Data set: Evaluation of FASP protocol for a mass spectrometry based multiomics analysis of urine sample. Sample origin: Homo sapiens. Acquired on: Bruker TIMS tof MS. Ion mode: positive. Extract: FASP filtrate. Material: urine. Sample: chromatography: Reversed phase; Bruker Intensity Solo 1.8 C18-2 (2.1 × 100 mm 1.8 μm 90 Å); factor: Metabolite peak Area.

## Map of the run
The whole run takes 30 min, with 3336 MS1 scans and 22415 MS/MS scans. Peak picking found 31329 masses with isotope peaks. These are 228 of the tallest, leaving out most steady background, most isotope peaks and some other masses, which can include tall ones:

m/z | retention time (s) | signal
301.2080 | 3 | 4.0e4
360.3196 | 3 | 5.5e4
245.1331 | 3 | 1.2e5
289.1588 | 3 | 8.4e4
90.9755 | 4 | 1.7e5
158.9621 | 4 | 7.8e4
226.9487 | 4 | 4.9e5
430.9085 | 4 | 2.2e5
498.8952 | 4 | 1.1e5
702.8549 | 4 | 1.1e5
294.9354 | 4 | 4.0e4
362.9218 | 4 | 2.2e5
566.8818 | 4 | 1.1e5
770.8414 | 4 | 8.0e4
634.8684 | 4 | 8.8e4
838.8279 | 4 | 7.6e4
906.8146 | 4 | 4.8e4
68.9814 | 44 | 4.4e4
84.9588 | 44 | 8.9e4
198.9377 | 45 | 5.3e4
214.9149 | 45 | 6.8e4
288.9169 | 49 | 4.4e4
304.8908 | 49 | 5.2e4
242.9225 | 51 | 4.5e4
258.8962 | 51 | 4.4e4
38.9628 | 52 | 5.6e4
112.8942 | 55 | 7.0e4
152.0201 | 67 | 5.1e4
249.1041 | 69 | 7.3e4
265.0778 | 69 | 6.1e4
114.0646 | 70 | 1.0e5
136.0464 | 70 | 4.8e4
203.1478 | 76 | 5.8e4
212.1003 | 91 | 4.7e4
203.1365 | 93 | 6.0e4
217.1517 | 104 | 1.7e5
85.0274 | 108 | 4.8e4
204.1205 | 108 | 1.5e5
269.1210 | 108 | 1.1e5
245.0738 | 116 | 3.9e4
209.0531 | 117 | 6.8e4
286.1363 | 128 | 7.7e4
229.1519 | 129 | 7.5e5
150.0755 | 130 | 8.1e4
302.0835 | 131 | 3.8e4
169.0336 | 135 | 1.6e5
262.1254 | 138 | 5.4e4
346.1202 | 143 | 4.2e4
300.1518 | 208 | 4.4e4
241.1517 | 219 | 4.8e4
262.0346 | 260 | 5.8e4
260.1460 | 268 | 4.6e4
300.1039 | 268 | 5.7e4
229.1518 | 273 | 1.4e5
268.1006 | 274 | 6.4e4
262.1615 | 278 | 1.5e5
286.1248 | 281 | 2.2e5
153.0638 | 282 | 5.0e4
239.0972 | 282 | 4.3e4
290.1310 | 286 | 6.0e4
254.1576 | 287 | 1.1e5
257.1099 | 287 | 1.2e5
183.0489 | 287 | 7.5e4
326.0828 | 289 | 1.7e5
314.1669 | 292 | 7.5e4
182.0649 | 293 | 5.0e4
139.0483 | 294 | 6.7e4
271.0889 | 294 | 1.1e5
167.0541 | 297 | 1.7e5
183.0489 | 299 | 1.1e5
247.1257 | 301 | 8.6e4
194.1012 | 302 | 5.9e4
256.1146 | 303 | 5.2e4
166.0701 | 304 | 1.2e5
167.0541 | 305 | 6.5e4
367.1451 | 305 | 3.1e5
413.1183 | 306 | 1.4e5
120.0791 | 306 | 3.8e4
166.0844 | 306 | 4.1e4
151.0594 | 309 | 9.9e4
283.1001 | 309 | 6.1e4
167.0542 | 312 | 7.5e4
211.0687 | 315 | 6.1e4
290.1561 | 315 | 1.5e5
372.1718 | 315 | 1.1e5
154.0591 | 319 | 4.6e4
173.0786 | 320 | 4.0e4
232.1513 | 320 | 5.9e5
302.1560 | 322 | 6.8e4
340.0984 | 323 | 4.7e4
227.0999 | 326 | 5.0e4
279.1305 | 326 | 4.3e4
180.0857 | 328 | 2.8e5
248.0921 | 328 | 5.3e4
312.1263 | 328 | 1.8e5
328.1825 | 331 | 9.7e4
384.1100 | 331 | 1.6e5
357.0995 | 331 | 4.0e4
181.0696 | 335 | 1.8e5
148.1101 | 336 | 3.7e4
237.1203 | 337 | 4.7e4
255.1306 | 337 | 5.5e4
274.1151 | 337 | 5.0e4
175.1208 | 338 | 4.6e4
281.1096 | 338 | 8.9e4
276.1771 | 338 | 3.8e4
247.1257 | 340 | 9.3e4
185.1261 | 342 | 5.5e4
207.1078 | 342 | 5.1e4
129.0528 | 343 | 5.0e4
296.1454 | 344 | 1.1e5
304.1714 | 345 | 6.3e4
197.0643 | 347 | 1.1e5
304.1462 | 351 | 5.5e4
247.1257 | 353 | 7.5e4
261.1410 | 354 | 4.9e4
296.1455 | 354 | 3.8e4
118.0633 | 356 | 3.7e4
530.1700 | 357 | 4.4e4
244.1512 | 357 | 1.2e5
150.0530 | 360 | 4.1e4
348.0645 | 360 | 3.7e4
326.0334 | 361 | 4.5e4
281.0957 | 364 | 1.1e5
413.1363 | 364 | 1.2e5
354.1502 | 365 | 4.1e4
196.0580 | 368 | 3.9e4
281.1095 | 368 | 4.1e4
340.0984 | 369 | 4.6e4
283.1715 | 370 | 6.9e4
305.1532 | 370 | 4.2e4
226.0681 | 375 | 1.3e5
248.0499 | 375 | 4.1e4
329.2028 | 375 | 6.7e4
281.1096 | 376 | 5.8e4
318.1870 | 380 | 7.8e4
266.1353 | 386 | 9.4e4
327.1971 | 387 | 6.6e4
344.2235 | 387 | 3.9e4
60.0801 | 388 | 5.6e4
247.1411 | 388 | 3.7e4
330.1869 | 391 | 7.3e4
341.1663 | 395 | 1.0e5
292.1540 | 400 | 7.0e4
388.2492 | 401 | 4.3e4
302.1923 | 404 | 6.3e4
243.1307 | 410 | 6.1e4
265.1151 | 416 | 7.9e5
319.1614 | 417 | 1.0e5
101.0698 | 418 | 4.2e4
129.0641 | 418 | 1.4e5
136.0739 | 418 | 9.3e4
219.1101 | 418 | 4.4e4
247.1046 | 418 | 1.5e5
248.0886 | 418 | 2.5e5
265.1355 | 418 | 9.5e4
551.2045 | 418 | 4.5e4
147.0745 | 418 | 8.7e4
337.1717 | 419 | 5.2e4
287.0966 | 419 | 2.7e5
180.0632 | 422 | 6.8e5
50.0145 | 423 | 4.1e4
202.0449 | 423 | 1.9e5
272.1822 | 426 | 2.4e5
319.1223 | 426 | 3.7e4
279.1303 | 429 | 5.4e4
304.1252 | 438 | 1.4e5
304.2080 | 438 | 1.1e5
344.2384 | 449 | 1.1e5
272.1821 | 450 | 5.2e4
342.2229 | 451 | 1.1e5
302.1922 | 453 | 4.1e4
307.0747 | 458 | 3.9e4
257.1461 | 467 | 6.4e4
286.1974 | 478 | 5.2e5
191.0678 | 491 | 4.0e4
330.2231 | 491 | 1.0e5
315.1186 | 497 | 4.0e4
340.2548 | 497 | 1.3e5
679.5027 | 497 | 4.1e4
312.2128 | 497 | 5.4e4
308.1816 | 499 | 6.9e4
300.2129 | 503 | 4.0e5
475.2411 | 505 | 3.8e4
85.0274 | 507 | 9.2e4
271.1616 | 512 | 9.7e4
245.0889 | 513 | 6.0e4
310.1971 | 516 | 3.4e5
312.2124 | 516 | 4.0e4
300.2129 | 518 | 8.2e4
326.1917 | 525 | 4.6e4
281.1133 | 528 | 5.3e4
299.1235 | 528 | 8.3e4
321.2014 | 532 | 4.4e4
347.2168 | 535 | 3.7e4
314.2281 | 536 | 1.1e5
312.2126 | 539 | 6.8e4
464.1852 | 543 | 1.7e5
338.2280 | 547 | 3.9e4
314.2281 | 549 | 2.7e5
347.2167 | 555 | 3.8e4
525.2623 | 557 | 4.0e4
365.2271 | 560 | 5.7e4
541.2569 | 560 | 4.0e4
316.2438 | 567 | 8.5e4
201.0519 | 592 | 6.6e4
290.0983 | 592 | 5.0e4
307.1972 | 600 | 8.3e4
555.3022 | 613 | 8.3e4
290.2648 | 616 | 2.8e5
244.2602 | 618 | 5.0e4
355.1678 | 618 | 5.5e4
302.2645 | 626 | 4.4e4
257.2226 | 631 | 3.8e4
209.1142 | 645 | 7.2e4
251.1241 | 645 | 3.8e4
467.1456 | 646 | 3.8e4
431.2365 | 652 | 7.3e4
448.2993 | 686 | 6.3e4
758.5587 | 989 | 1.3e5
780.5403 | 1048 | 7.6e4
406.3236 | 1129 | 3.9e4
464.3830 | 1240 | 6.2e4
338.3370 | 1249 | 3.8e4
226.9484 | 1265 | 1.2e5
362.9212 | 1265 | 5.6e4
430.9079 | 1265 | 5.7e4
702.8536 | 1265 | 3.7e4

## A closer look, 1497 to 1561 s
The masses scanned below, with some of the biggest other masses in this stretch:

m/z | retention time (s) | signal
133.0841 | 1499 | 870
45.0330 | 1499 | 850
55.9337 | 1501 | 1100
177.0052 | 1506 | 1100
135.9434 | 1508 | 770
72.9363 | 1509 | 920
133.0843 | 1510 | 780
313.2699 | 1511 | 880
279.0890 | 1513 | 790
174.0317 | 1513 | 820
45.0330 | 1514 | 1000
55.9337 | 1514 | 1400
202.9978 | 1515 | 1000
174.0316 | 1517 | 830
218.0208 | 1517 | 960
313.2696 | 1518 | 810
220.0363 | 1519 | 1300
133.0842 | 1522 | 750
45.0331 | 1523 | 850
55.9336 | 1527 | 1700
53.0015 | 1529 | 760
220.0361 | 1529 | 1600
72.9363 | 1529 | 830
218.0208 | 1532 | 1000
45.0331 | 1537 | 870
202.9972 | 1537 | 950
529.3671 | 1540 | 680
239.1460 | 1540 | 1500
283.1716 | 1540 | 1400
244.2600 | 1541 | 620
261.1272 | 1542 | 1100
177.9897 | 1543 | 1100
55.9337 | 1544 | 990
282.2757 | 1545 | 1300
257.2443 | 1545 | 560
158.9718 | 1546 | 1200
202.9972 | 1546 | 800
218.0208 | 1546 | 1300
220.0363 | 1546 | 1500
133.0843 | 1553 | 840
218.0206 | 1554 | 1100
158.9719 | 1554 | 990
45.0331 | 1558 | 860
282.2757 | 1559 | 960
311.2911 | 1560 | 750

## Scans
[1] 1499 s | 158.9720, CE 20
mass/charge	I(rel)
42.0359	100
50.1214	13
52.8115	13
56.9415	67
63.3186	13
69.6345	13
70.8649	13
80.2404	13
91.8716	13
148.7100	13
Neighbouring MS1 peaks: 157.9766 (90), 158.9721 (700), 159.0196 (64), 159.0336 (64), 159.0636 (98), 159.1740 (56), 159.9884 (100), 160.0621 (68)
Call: Reads as inorganic or metal-containing ion. A better scan would help confirm this. (p = 0.78)

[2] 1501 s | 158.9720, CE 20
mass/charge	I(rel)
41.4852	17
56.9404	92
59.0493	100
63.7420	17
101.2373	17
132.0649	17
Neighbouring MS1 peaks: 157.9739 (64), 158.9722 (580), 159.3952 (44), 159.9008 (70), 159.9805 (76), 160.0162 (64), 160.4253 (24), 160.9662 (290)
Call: Reads as inorganic or metal-containing ion. A better scan would help confirm this. (p = 0.78)

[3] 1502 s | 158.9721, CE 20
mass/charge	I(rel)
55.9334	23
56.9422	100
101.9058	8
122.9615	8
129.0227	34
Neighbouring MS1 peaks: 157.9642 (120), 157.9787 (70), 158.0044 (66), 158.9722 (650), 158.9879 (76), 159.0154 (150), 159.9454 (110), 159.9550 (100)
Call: Reads as inorganic or metal-containing ion. (p = 0.65)

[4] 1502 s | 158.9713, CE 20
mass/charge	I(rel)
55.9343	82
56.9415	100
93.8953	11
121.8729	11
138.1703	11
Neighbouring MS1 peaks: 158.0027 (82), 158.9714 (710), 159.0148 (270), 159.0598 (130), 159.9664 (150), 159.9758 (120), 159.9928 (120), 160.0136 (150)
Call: Reads as inorganic or metal-containing ion. (p = 0.65)

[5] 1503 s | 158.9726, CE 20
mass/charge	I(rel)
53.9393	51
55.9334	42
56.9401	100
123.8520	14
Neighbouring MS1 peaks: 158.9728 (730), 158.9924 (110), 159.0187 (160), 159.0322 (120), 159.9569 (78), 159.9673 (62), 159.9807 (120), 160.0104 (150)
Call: Reads as inorganic or metal-containing ion. (p = 0.65)

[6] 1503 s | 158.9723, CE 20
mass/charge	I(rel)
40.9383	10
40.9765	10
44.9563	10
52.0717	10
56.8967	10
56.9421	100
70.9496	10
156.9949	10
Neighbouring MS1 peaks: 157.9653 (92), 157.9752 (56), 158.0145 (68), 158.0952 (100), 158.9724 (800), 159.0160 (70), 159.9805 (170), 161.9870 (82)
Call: Reads as inorganic or metal-containing ion. (p = 0.65)

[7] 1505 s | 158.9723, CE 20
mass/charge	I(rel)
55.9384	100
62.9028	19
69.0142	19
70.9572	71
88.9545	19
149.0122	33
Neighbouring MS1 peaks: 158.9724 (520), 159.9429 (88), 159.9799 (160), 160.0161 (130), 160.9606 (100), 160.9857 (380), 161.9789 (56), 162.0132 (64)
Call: Reads as inorganic or metal-containing ion. (p = 0.65)

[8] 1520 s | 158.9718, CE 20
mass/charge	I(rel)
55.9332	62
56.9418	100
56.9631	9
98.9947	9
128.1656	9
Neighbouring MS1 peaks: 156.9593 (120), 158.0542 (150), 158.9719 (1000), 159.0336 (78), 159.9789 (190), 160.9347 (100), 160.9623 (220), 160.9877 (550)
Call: Reads as inorganic or metal-containing ion. (p = 0.65)

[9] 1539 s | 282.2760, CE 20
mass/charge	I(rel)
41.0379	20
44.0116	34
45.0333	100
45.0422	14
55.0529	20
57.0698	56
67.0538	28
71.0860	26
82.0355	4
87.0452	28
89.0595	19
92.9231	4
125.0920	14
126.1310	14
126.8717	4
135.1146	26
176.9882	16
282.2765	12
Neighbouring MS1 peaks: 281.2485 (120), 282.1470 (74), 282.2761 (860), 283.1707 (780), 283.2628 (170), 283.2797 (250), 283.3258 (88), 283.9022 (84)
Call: Composition C18H36NO+; not identified further. A better scan would help confirm this. (p = 0.90).
Peak formulas, by exact mass: 282.2765: C18H36NO+ (precursor) | 135.1146: C10H15+ | 71.0860: C5H11+ | 67.0538: C5H7+ | 57.0698: C4H9+ | 55.0529: C4H7+ | 45.0333: C2H5O+ | 44.0116: CH2NO+ | 41.0379: C3H5+

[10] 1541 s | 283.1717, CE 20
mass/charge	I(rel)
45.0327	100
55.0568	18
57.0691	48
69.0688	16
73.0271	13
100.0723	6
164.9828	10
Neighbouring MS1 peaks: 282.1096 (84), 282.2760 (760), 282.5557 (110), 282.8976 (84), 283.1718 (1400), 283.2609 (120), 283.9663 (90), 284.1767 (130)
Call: Likely formula C12H26O7 ([M+H]+, ion C12H27O7+). A better scan would help confirm this. (p = 0.79).
Peak formulas, by exact mass: 73.0271: C3H5O2+ | 69.0688: C5H9+ | 57.0691: C4H9+ | 45.0327: C2H5O+
Ranked candidates for C12H26O7 [M+H]+: 18% Hexaethylene glycol, OCCOCCOCCOCCOCCOCCO | 8% OCCOCC(CCO)(COCCO)COCCO | 74% other

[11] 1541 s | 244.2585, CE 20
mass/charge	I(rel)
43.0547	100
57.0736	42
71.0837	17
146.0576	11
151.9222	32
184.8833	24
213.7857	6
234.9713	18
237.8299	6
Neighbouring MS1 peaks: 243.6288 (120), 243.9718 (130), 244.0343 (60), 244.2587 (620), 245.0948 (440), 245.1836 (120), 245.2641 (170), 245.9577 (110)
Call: Low-mass fragments fit 43.0547 C3H7+.

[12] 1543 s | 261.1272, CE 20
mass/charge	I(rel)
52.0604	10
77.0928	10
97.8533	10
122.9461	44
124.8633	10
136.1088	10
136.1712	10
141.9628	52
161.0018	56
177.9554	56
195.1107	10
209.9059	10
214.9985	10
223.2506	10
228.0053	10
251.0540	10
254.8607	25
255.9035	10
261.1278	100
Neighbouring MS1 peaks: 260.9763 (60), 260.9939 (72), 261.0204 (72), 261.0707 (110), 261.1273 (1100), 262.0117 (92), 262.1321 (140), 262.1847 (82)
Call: Tentative composition C10H22NaO6+. This ion alone may not settle the call. Some main peaks are unassigned, so the spectrum may be mixed.

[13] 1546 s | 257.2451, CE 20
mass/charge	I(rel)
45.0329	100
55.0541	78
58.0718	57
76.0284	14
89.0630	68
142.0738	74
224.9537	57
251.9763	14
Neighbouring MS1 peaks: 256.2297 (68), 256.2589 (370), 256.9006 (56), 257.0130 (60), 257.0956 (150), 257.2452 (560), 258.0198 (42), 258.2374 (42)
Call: [M+H]+ of C16H32O2; a weak lead is Palmitic acid, CCCCCCCCCCCCCCCC(=O)O or something close to it. Some main peaks are unassigned, so the spectrum may be mixed.

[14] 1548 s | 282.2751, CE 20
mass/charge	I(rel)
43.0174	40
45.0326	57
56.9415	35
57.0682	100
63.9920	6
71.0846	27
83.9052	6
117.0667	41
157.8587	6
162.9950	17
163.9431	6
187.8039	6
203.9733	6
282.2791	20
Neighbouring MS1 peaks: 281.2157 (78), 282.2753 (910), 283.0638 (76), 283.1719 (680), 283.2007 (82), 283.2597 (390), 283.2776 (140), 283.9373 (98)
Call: Tentative composition C18H36NO+. A better scan would help confirm this. (p = 0.89).
Peak formulas, by exact mass: 282.2791: C18H36NO+ (precursor) | 71.0846: C5H11+ | 57.0682: C4H9+ | 45.0326: C2H5O+ | 43.0174: C2H3O+

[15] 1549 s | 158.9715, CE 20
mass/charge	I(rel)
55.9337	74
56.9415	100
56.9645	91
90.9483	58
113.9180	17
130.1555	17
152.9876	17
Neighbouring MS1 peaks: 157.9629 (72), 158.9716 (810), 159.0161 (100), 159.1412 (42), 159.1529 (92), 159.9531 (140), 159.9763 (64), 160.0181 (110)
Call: Probably not a sample metabolite as such: iron adduct ion, FeC4H7O3+. A better scan would help confirm this. (p = 0.90)

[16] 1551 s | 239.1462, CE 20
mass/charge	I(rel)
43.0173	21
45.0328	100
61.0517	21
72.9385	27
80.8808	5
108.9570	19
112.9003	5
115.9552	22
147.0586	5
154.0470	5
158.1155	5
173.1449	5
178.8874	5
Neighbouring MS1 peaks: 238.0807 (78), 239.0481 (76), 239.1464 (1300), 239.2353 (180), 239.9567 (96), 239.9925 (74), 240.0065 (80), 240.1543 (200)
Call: Likely formula C10H22O6 ([M+H]+, ion C10H23O6+). A better scan would help confirm this. (p = 0.92).
Peak formulas, by exact mass: 45.0328: C2H5O+ | 43.0173: C2H3O+
Ranked candidates for C10H22O6 [M+H]+: 27% pentaethylene glycol, OCCOCCOCCOCCOCCO | 73% other

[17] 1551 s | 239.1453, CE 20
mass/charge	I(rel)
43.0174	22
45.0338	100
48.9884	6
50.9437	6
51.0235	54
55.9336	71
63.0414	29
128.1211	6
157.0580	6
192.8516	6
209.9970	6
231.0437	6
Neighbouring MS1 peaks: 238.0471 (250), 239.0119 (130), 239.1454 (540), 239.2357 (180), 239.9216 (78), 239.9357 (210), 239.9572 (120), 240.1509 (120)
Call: Likely formula C10H22O6 ([M+H]+, ion C10H23O6+). A better scan would help confirm this. (p = 0.92) The spectrum may be mixed.
Peak formulas, by exact mass: 51.0235: C4H3+ | 45.0338: C2H5O+ | 43.0174: C2H3O+
Ranked candidates for C10H22O6 [M+H]+: 27% pentaethylene glycol, OCCOCCOCCOCCOCCO | 73% other

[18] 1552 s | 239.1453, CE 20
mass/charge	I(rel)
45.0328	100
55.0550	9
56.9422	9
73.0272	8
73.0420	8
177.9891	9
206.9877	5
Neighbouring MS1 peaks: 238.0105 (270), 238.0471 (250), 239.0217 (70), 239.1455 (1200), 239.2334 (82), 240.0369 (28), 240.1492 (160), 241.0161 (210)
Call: Likely formula C10H22O6 ([M+H]+, ion C10H23O6+). A better scan would help confirm this. (p = 0.92).
Peak formulas, by exact mass: 73.0272: C3H5O2+ | 55.0550: C4H7+ | 45.0328: C2H5O+
Ranked candidates for C10H22O6 [M+H]+: 27% pentaethylene glycol, OCCOCCOCCOCCOCCO | 73% other

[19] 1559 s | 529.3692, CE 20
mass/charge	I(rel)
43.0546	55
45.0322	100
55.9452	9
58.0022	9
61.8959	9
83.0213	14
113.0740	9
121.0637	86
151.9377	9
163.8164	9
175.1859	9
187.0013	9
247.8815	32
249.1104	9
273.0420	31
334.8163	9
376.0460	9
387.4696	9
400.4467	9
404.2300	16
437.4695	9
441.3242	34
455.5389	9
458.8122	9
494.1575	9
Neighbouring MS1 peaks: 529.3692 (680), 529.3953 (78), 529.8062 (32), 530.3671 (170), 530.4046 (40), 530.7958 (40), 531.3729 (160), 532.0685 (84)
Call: Low-mass fragments fit 45.0322 C2H5O+, 43.0546 C3H7+.

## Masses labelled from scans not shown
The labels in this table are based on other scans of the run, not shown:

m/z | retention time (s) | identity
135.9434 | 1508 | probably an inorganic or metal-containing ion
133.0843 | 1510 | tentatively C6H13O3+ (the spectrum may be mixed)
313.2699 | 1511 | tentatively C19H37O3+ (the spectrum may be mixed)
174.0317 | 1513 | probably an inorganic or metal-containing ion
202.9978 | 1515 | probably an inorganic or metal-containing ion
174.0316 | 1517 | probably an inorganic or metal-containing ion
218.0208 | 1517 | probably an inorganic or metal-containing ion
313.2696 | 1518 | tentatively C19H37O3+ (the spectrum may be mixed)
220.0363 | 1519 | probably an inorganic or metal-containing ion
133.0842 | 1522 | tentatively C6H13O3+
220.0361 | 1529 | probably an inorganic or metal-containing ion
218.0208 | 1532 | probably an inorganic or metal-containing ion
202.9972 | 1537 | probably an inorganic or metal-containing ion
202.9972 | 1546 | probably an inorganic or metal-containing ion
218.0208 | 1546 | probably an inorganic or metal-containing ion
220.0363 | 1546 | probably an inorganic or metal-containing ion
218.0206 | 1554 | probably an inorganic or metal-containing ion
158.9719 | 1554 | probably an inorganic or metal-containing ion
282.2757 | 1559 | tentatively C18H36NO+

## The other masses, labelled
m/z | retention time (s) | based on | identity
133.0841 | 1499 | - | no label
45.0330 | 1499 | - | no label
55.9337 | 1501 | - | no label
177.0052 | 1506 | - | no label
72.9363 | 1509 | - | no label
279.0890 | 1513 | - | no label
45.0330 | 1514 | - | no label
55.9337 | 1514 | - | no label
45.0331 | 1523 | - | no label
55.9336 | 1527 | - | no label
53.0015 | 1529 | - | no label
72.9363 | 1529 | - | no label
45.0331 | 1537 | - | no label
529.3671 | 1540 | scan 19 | no label
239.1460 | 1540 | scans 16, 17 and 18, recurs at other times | probably C10H22O6 [M+H]+ (perhaps background, or a peak's tail)
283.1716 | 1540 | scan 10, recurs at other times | probably C12H26O7 [M+H]+ (perhaps background, or a peak's tail)
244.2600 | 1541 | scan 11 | no label
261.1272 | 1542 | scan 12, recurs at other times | tentatively C10H22NaO6+ (the spectrum may be mixed) (perhaps background, or a peak's tail)
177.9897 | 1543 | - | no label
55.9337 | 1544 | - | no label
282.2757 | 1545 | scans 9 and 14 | probably C18H36NO+
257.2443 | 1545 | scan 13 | tentatively Palmitic acid or an isomer, C16H32O2 [M+H]+ (the spectrum may be mixed)
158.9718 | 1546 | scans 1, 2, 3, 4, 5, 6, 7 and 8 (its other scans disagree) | probably an inorganic or metal-containing ion
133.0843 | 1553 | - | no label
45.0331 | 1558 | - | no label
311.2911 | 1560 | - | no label